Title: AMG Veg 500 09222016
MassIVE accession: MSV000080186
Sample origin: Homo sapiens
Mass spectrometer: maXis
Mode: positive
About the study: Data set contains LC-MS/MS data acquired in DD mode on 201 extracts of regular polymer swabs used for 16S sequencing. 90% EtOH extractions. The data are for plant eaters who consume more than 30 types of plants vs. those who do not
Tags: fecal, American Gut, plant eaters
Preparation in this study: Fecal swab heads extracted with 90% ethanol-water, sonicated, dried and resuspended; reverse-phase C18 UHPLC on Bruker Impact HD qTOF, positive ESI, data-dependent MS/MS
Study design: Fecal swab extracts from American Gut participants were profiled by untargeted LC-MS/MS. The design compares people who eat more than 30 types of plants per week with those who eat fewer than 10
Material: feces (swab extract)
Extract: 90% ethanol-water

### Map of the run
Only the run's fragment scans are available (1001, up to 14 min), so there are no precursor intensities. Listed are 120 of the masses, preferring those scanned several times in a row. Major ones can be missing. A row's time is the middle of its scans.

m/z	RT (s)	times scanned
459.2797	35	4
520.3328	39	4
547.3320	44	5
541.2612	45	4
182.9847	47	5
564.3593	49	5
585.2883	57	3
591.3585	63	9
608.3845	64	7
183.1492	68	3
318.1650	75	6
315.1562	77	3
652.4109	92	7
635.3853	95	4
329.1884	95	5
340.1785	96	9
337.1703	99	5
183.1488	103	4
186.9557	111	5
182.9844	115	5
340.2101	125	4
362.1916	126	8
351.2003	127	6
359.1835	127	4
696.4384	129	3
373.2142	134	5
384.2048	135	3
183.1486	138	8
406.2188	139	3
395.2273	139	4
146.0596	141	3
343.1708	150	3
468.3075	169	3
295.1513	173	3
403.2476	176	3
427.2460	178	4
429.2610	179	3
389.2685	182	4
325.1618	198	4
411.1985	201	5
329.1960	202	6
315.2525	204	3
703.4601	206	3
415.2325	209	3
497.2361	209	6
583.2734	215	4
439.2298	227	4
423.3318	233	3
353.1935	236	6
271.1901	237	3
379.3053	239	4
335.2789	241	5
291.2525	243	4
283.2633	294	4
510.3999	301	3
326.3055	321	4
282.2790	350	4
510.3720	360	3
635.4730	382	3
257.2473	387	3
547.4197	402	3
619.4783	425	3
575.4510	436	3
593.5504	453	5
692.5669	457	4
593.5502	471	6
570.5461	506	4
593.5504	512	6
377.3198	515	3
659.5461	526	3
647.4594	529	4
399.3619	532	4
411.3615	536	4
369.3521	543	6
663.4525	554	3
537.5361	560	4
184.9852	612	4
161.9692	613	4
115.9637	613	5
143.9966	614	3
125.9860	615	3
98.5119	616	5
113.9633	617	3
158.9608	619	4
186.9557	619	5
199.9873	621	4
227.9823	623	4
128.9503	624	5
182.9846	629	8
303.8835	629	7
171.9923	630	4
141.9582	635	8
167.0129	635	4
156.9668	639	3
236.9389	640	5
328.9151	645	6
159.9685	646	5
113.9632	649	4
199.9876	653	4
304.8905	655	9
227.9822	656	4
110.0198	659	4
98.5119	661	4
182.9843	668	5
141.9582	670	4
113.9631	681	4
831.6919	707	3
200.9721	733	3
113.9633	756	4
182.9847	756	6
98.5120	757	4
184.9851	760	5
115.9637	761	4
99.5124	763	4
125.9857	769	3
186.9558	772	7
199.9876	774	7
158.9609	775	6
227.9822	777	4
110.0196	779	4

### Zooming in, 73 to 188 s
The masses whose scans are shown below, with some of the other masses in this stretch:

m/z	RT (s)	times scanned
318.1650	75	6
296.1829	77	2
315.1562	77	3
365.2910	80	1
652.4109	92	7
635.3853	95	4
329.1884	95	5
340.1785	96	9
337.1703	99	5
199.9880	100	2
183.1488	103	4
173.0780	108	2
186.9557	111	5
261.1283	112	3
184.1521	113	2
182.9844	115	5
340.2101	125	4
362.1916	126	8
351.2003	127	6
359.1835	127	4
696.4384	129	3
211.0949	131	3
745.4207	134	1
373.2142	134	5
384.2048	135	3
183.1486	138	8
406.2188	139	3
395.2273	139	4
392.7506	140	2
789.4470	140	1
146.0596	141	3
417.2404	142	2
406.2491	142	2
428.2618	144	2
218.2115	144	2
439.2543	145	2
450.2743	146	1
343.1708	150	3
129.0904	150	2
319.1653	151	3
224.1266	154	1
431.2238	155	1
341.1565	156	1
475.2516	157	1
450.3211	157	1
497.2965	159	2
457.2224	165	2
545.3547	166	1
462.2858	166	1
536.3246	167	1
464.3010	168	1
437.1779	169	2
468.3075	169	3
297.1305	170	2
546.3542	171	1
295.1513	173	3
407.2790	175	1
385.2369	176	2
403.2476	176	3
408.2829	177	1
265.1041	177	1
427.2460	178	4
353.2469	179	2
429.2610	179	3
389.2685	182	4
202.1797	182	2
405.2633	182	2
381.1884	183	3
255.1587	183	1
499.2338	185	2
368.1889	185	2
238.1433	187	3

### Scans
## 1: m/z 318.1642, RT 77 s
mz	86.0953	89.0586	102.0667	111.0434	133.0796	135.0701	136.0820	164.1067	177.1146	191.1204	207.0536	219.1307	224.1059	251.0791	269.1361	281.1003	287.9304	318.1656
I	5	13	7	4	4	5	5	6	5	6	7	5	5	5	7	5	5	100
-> Small ions: 164.1067 C10H14NO+, 111.0434 C6H7O2+.

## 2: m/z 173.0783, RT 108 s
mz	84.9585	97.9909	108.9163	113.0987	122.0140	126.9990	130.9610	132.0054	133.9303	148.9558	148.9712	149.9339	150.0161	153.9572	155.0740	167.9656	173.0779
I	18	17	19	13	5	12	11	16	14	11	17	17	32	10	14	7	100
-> Ion formula probably C6H14NaO4+. This spectrum alone may not be enough to confirm it. Much of the strong signal is not assigned to this ion.

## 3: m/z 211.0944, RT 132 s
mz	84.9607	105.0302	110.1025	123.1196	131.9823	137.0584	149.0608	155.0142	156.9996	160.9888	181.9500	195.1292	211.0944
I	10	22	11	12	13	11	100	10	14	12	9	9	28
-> Ion formula probably C9H16NaO4+. This ion alone may not settle the call.

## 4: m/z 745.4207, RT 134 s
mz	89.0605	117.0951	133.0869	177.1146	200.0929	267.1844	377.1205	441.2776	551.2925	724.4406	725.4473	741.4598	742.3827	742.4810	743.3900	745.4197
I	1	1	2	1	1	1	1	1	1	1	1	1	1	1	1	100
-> Ion formula probably C32H66NaO17+. This ion alone may not settle the call.

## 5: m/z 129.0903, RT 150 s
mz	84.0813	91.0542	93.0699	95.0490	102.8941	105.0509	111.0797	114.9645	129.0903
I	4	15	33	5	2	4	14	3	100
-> Precursor loses H2O to 111.0797, 2 H2O to 93.0699.

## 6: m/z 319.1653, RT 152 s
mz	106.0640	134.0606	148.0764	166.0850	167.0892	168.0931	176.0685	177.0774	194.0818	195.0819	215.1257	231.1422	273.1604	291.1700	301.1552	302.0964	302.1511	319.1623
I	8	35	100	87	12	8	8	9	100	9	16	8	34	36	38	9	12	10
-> Ion formula probably C17H23N2O4+. This scan alone may not settle the call.

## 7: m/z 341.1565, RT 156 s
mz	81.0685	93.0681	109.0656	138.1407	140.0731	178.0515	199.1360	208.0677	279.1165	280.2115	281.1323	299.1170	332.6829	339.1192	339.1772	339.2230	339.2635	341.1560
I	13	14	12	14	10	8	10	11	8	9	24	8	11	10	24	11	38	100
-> Unknown.

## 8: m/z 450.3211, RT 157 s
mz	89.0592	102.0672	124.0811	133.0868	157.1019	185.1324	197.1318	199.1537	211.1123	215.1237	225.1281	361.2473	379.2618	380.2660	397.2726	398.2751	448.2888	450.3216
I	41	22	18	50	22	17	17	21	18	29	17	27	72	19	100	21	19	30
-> Ion formula C26H44NO5+; adduct and structure open.

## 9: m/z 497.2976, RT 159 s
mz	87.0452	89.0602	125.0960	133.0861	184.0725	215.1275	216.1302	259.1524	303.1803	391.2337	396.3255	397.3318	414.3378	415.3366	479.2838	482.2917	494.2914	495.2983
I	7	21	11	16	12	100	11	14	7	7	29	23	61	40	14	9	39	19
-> Ion formula probably C23H45O11+. This scan alone may not settle the call. Much of the strong signal is not assigned to this ion.

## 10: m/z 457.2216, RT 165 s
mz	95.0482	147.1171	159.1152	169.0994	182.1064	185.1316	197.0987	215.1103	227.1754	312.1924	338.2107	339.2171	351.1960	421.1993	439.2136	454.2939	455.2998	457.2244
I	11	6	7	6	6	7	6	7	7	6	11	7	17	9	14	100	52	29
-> Ion formula probably C26H33O7+. Much of the strong signal is not assigned to this ion.

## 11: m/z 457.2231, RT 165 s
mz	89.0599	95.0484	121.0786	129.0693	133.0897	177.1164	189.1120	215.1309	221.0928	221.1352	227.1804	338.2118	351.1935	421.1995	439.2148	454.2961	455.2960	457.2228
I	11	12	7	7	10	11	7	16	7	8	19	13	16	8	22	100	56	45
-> Ion formula probably C26H33O7+. This scan alone may not settle the call. Much of the strong signal is not assigned to this ion.

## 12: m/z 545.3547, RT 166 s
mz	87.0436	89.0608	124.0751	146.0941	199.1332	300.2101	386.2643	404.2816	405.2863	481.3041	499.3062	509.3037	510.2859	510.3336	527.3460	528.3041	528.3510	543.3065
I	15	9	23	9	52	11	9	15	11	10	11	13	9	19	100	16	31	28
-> Small ions: 124.0751 C7H10NO+, 87.0436 C4H7O2+. Formula candidates: C29H50N2NaO6+ 0.08.

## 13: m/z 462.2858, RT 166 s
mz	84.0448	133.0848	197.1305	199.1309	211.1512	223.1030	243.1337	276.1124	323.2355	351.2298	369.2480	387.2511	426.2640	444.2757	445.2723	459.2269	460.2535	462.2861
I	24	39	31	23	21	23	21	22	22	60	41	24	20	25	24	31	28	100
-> Precursor loses H2O to 444.2757, 2 H2O to 426.2640. Small ions: 84.0448 C4H6NO+. Commonly read as 84.0448 (glutamate or glutamine fragment), though other structures fit.

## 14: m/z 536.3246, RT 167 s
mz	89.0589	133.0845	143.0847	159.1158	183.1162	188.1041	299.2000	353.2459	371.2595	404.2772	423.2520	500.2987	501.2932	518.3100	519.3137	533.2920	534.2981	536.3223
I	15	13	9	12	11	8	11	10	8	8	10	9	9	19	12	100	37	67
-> Small ions: 159.1158 C12H15+, 143.0847 C11H11+, 89.0589 C4H9O2+. Commonly read as 89.0589 (polyethylene glycol unit), though other structures fit.

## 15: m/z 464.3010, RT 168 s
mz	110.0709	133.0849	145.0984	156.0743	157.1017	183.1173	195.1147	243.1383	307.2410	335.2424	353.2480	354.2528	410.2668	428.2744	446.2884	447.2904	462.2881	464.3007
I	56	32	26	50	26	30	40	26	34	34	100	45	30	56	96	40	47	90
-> Ion formula probably C26H42NO6+.

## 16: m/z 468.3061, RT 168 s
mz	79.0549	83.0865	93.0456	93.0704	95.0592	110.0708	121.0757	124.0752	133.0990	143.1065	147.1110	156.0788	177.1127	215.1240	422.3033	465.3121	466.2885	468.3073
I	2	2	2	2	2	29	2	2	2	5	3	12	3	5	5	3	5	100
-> Ion formula probably C24H42N3O6+. Class: Carboxylic acids and derivatives.
Peak assignments: 79.0549: C6H7+; 93.0704: C7H9+; 95.0592: C5H7N2+; 110.0708: C5H8N3+; 121.0757: C7H9N2+; 124.0752: C7H10NO+; 143.1065: C8H15O2+; 468.3073: C24H42N3O6+ precursor

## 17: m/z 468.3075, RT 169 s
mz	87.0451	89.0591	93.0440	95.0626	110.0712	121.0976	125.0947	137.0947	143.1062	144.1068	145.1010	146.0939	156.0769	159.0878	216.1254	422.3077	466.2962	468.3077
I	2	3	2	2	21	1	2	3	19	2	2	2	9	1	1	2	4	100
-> Ion formula probably C24H42N3O6+. This scan alone may not settle the call.
Peak assignments: 93.0440: C5H5N2+; 110.0712: C5H8N3+; 121.0976: C4H13N2O2+; 137.0947: C7H11N3+•; 143.1062: C8H15O2+; 145.1010: C11H13+; 156.0769: C6H10N3O2+; 468.3077: C24H42N3O6+ precursor

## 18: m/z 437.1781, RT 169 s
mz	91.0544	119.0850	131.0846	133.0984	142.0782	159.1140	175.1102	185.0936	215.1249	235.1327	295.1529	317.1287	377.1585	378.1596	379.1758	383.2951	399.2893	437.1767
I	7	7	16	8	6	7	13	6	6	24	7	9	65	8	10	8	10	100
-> Ion formula probably C20H30NaO9+.
Peak assignments: 91.0544: C7H7+; 119.0850: C9H11+; 131.0846: C10H11+; 185.0936: C11H14NaO+; 215.1249: C9H20NaO4+; 235.1327: C14H19O3+; 295.1529: C16H23O5+ (C4H7NaO4 lost); 377.1585: C20H25O7+; 437.1767: C20H30NaO9+ precursor

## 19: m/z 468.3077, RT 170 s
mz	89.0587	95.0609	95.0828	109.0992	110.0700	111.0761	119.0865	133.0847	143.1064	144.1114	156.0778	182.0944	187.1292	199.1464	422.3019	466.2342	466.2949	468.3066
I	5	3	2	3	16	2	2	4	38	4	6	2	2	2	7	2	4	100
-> Ion formula probably C24H42N3O6+. This scan alone may not settle the call.
Peak assignments: 95.0609: C5H7N2+; 110.0700: C5H8N3+; 143.1064: C8H15O2+; 422.3019: C23H40N3O4+ (CH2O2 lost); 468.3066: C24H42N3O6+ precursor

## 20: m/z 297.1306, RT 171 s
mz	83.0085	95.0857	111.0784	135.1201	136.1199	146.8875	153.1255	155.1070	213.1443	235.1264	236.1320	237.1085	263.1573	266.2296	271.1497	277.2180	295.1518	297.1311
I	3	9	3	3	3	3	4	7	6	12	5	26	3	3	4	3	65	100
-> Ion formula C13H22NaO6+; adduct and structure open. This scan alone may not settle the call.

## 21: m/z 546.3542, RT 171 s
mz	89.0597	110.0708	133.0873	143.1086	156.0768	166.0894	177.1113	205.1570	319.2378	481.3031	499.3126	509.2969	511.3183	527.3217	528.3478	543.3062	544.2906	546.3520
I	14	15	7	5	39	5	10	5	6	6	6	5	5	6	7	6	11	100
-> Ion formula probably C30H48N3O6+.
Peak assignments: 110.0708: C5H8N3+; 156.0768: C6H10N3O2+; 205.1570: C12H19N3+•; 319.2378: C19H31N2O2+; 481.3031: C29H41N2O4+

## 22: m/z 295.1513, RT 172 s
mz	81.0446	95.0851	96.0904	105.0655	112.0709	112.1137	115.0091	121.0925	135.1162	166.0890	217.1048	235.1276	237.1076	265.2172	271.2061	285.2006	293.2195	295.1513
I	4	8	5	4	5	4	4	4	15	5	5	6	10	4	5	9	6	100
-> Ion formula probably C14H24NaO5+. This scan alone may not settle the call.

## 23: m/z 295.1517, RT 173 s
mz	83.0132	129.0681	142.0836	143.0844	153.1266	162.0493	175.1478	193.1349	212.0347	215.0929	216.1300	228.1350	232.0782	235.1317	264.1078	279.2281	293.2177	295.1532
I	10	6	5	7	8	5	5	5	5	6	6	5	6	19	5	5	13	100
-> Small ions: 83.0132 C4H3O2+.

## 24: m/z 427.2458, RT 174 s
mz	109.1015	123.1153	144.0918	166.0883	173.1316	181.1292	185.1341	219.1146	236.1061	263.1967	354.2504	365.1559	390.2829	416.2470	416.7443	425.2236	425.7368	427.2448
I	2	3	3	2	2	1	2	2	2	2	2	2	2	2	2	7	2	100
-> Ion formula C24H36NaO5+; adduct and structure open. This ion alone may not settle the call.

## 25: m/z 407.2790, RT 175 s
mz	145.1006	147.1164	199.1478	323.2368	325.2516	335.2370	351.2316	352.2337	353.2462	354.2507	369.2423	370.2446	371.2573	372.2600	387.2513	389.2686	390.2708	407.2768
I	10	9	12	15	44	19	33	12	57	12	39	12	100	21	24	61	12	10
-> Likely 3-alpha-7-beta-12-keto, CC(CCC(=O)O)C1CCC2C3C(O)CC4CC(O)CCC4(C)C3CC(=O)C12C or a close isomer (C24H38O5, [M+H]+).
Candidates for C24H38O5 [M+H]+, with the chance of each: 3-alpha-7-beta-12-keto, CC(CCC(=O)O)C1CCC2C3C(O)CC4CC(O)CCC4(C)C3CC(=O)C12C (24%); CC(CCC(=O)O)C1CCC2C3C(=O)CC4CC(O)CCC4(C)C3C(O)CC12C (9%); 3alpha,12beta-Dihydroxy-11-oxo-5beta-cholan-24-oic Acid, CC(CCC(=O)O)C1CCC2C3CCC4CC(O)CCC4(C)C3C(=O)C(O)C12C (8%); CC(CCC(=O)O)C1CC(=O)C2C3CCC4CC(O)CCC4(C)C3CC(O)C12C (3%); other (56%)
Peak assignments: 145.1006: C11H13+; 147.1164: C11H15+; 199.1478: C15H19+; 323.2368: C23H31O+; 325.2516: C23H33O+; 335.2370: C24H31O+; 353.2462: C24H33O2+ (3 H2O lost); 371.2573: C24H35O3+ (2 H2O lost); 389.2686: C24H37O4+ (H2O lost); 407.2768: C24H39O5+ precursor

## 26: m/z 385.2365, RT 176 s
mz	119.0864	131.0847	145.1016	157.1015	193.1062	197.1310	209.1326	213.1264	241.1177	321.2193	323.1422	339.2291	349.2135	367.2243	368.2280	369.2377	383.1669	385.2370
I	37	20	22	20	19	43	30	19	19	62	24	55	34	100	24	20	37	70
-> Ion formula C24H33O4+; adduct and structure open.

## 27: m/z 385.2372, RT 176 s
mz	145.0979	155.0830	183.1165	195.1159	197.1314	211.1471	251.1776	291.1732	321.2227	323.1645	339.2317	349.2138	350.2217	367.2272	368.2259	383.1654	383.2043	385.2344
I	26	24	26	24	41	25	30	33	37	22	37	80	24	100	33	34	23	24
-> Ion formula C24H33O4+; adduct and structure open.

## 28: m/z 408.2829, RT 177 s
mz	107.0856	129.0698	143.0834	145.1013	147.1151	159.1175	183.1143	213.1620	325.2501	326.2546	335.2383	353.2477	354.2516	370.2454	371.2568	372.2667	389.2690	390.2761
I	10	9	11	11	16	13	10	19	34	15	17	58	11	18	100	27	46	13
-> Likely 3-alpha-7-beta-12-keto, CC(CCC(=O)O)C1CCC2C3C(O)CC4CC(O)CCC4(C)C3CC(=O)C12C or a close isomer (C24H38O5, [M+H]+). Class: Steroids and steroid derivatives. The selected precursor is its M+1 isotope peak.

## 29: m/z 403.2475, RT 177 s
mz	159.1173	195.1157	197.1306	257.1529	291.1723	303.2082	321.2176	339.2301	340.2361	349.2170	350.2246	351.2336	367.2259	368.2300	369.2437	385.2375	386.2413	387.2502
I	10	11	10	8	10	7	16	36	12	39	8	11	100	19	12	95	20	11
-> Likely Dehydrocholic acid, CC(CCC(=O)O)C1CCC2C3C(=O)CC4CC(=O)CCC4(C)C3CC(=O)C12C or a close isomer (C24H34O5, [M+H]+). Class: Steroids and steroid derivatives.
Candidates for C24H34O5 [M+H]+, with the chance of each: Dehydrocholic acid, CC(CCC(=O)O)C1CCC2C3C(=O)CC4CC(=O)CCC4(C)C3CC(=O)C12C (29%); CC(CCC(=O)O)C1CCC2C3CC(=O)C4CC(=O)CCC4(C)C3CC(=O)C12C (11%); other (60%)
Peak assignments: 159.1173: C12H15+; 195.1157: C15H15+; 257.1529: C17H21O2+ (C7H14O3 lost); 339.2301: C23H31O2+ (CH2O2 + H2O lost); 367.2259: C24H31O3+ (2 H2O lost); 385.2375: C24H33O4+ (H2O lost)

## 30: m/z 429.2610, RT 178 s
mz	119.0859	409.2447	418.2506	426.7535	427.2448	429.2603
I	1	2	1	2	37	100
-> Comes out with scan 25, and the two masses fit one molecule, C24H38O5, as [M+H]+ there and [M+Na]+ here. So this ion is probably C24H38NaO5+.

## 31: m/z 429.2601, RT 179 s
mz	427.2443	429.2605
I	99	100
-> Elutes with scan 25, and the two masses fit one molecule, C24H38O5, as [M+H]+ there and [M+Na]+ here. That would make the ion C24H38NaO5+.

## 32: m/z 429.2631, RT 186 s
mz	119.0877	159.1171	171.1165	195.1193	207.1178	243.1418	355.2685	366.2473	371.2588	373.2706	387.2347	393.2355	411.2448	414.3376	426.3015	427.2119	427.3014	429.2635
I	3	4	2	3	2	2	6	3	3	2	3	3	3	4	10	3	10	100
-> Appears at about the same time as scan 25, and the two masses fit one molecule, C24H38O5, as [M+H]+ there and [M+Na]+ here. Going by this scan only: Small ions: 171.1165 C13H15+.

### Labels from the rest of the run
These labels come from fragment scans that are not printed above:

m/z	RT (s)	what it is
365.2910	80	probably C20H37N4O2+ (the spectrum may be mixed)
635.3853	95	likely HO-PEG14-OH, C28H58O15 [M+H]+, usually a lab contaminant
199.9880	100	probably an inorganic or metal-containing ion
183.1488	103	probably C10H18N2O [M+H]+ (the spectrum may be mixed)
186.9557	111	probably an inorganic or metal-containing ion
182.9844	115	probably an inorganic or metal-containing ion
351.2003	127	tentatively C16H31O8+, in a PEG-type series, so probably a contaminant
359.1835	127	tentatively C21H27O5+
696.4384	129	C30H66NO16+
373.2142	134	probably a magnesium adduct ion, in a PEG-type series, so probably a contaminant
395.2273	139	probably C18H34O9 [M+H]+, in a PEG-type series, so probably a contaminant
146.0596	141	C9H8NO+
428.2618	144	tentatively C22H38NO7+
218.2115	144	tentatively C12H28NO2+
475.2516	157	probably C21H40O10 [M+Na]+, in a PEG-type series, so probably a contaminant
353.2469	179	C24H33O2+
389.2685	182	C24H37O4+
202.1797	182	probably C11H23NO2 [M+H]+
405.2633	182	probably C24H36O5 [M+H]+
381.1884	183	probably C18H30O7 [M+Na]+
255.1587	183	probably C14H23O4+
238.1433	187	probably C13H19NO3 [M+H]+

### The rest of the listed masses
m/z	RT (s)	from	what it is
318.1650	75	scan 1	unknown
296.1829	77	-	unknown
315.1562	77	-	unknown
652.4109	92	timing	probably [M+NH4]+ of the molecule that gives 635.3853 (likely HO-PEG14-OH), usually a lab contaminant
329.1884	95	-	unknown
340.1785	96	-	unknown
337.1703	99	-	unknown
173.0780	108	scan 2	tentatively C6H14NaO4+ (the spectrum may be mixed)
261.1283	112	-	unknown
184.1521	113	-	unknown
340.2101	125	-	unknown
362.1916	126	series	likely an ethoxylated polymer, in a series with steps of C2H4O
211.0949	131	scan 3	tentatively C9H16NaO4+
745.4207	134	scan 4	tentatively C32H66NaO17+
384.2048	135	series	likely an ethoxylated polymer, in a series with steps of C2H4O
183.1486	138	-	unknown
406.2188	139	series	likely an ethoxylated polymer, in a series with steps of C2H4O
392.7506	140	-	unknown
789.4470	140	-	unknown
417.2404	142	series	likely an ethoxylated polymer, in a series with steps of C2H4O
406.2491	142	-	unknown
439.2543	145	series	likely an ethoxylated polymer, in a series with steps of C2H4O
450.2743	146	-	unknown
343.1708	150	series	likely an ethoxylated polymer, in a series with steps of C2H4O
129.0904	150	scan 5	unknown
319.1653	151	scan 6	tentatively C17H23N2O4+
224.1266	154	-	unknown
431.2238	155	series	likely an ethoxylated polymer, in a series with steps of C2H4O
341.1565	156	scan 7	unknown
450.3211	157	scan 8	probably C26H44NO5+
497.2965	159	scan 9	tentatively C23H45O11+ (the spectrum may be mixed)
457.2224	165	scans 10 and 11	tentatively C26H33O7+ (the spectrum may be mixed)
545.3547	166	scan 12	unknown
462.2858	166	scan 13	unknown
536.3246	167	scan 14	unknown
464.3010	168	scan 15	tentatively C26H42NO6+
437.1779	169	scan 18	tentatively C20H30NaO9+
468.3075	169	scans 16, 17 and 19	tentatively C24H42N3O6+
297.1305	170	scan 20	probably C13H22NaO6+
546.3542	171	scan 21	tentatively C30H48N3O6+
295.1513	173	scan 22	tentatively C14H24NaO5+
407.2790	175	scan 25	likely 3-alpha-7-beta-12-keto or an isomer, C24H38O5 [M+H]+
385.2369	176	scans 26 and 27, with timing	probably [M+H-H2O]+ of the molecule that gives 403.2476 (likely Dehydrocholic acid or an isomer)
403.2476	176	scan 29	likely Dehydrocholic acid or an isomer, C24H34O5 [M+H]+
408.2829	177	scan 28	perhaps an isotope peak of C24H39O5+
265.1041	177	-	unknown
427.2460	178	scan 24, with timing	probably [M+Na]+ of the molecule that gives 405.2633 (C24H36O5)
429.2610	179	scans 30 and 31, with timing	probably [M+Na]+ of the molecule that gives 407.2790 (likely 3-alpha-7-beta-12-keto or an isomer)
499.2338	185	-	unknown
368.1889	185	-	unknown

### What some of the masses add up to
- At 95 s, 2 masses probably come from one molecule, likely HO-PEG14-OH (C28H58O15), usually a lab contaminant: 635.3853 [M+H]+ and 652.4109 [M+NH4]+.
- At 175 s, 2 masses probably come from one molecule, likely 3-alpha-7-beta-12-keto or an isomer (C24H38O5): 407.2790 [M+H]+ and 429.2610 [M+Na]+.
- At 176 s, 2 masses probably come from one molecule, likely Dehydrocholic acid or an isomer (C24H34O5): 403.2476 [M+H]+ and 385.2369 [M+H-H2O]+.
- At 182 s, 2 masses probably come from one molecule, C24H36O5: 405.2633 [M+H]+ and 427.2460 [M+Na]+.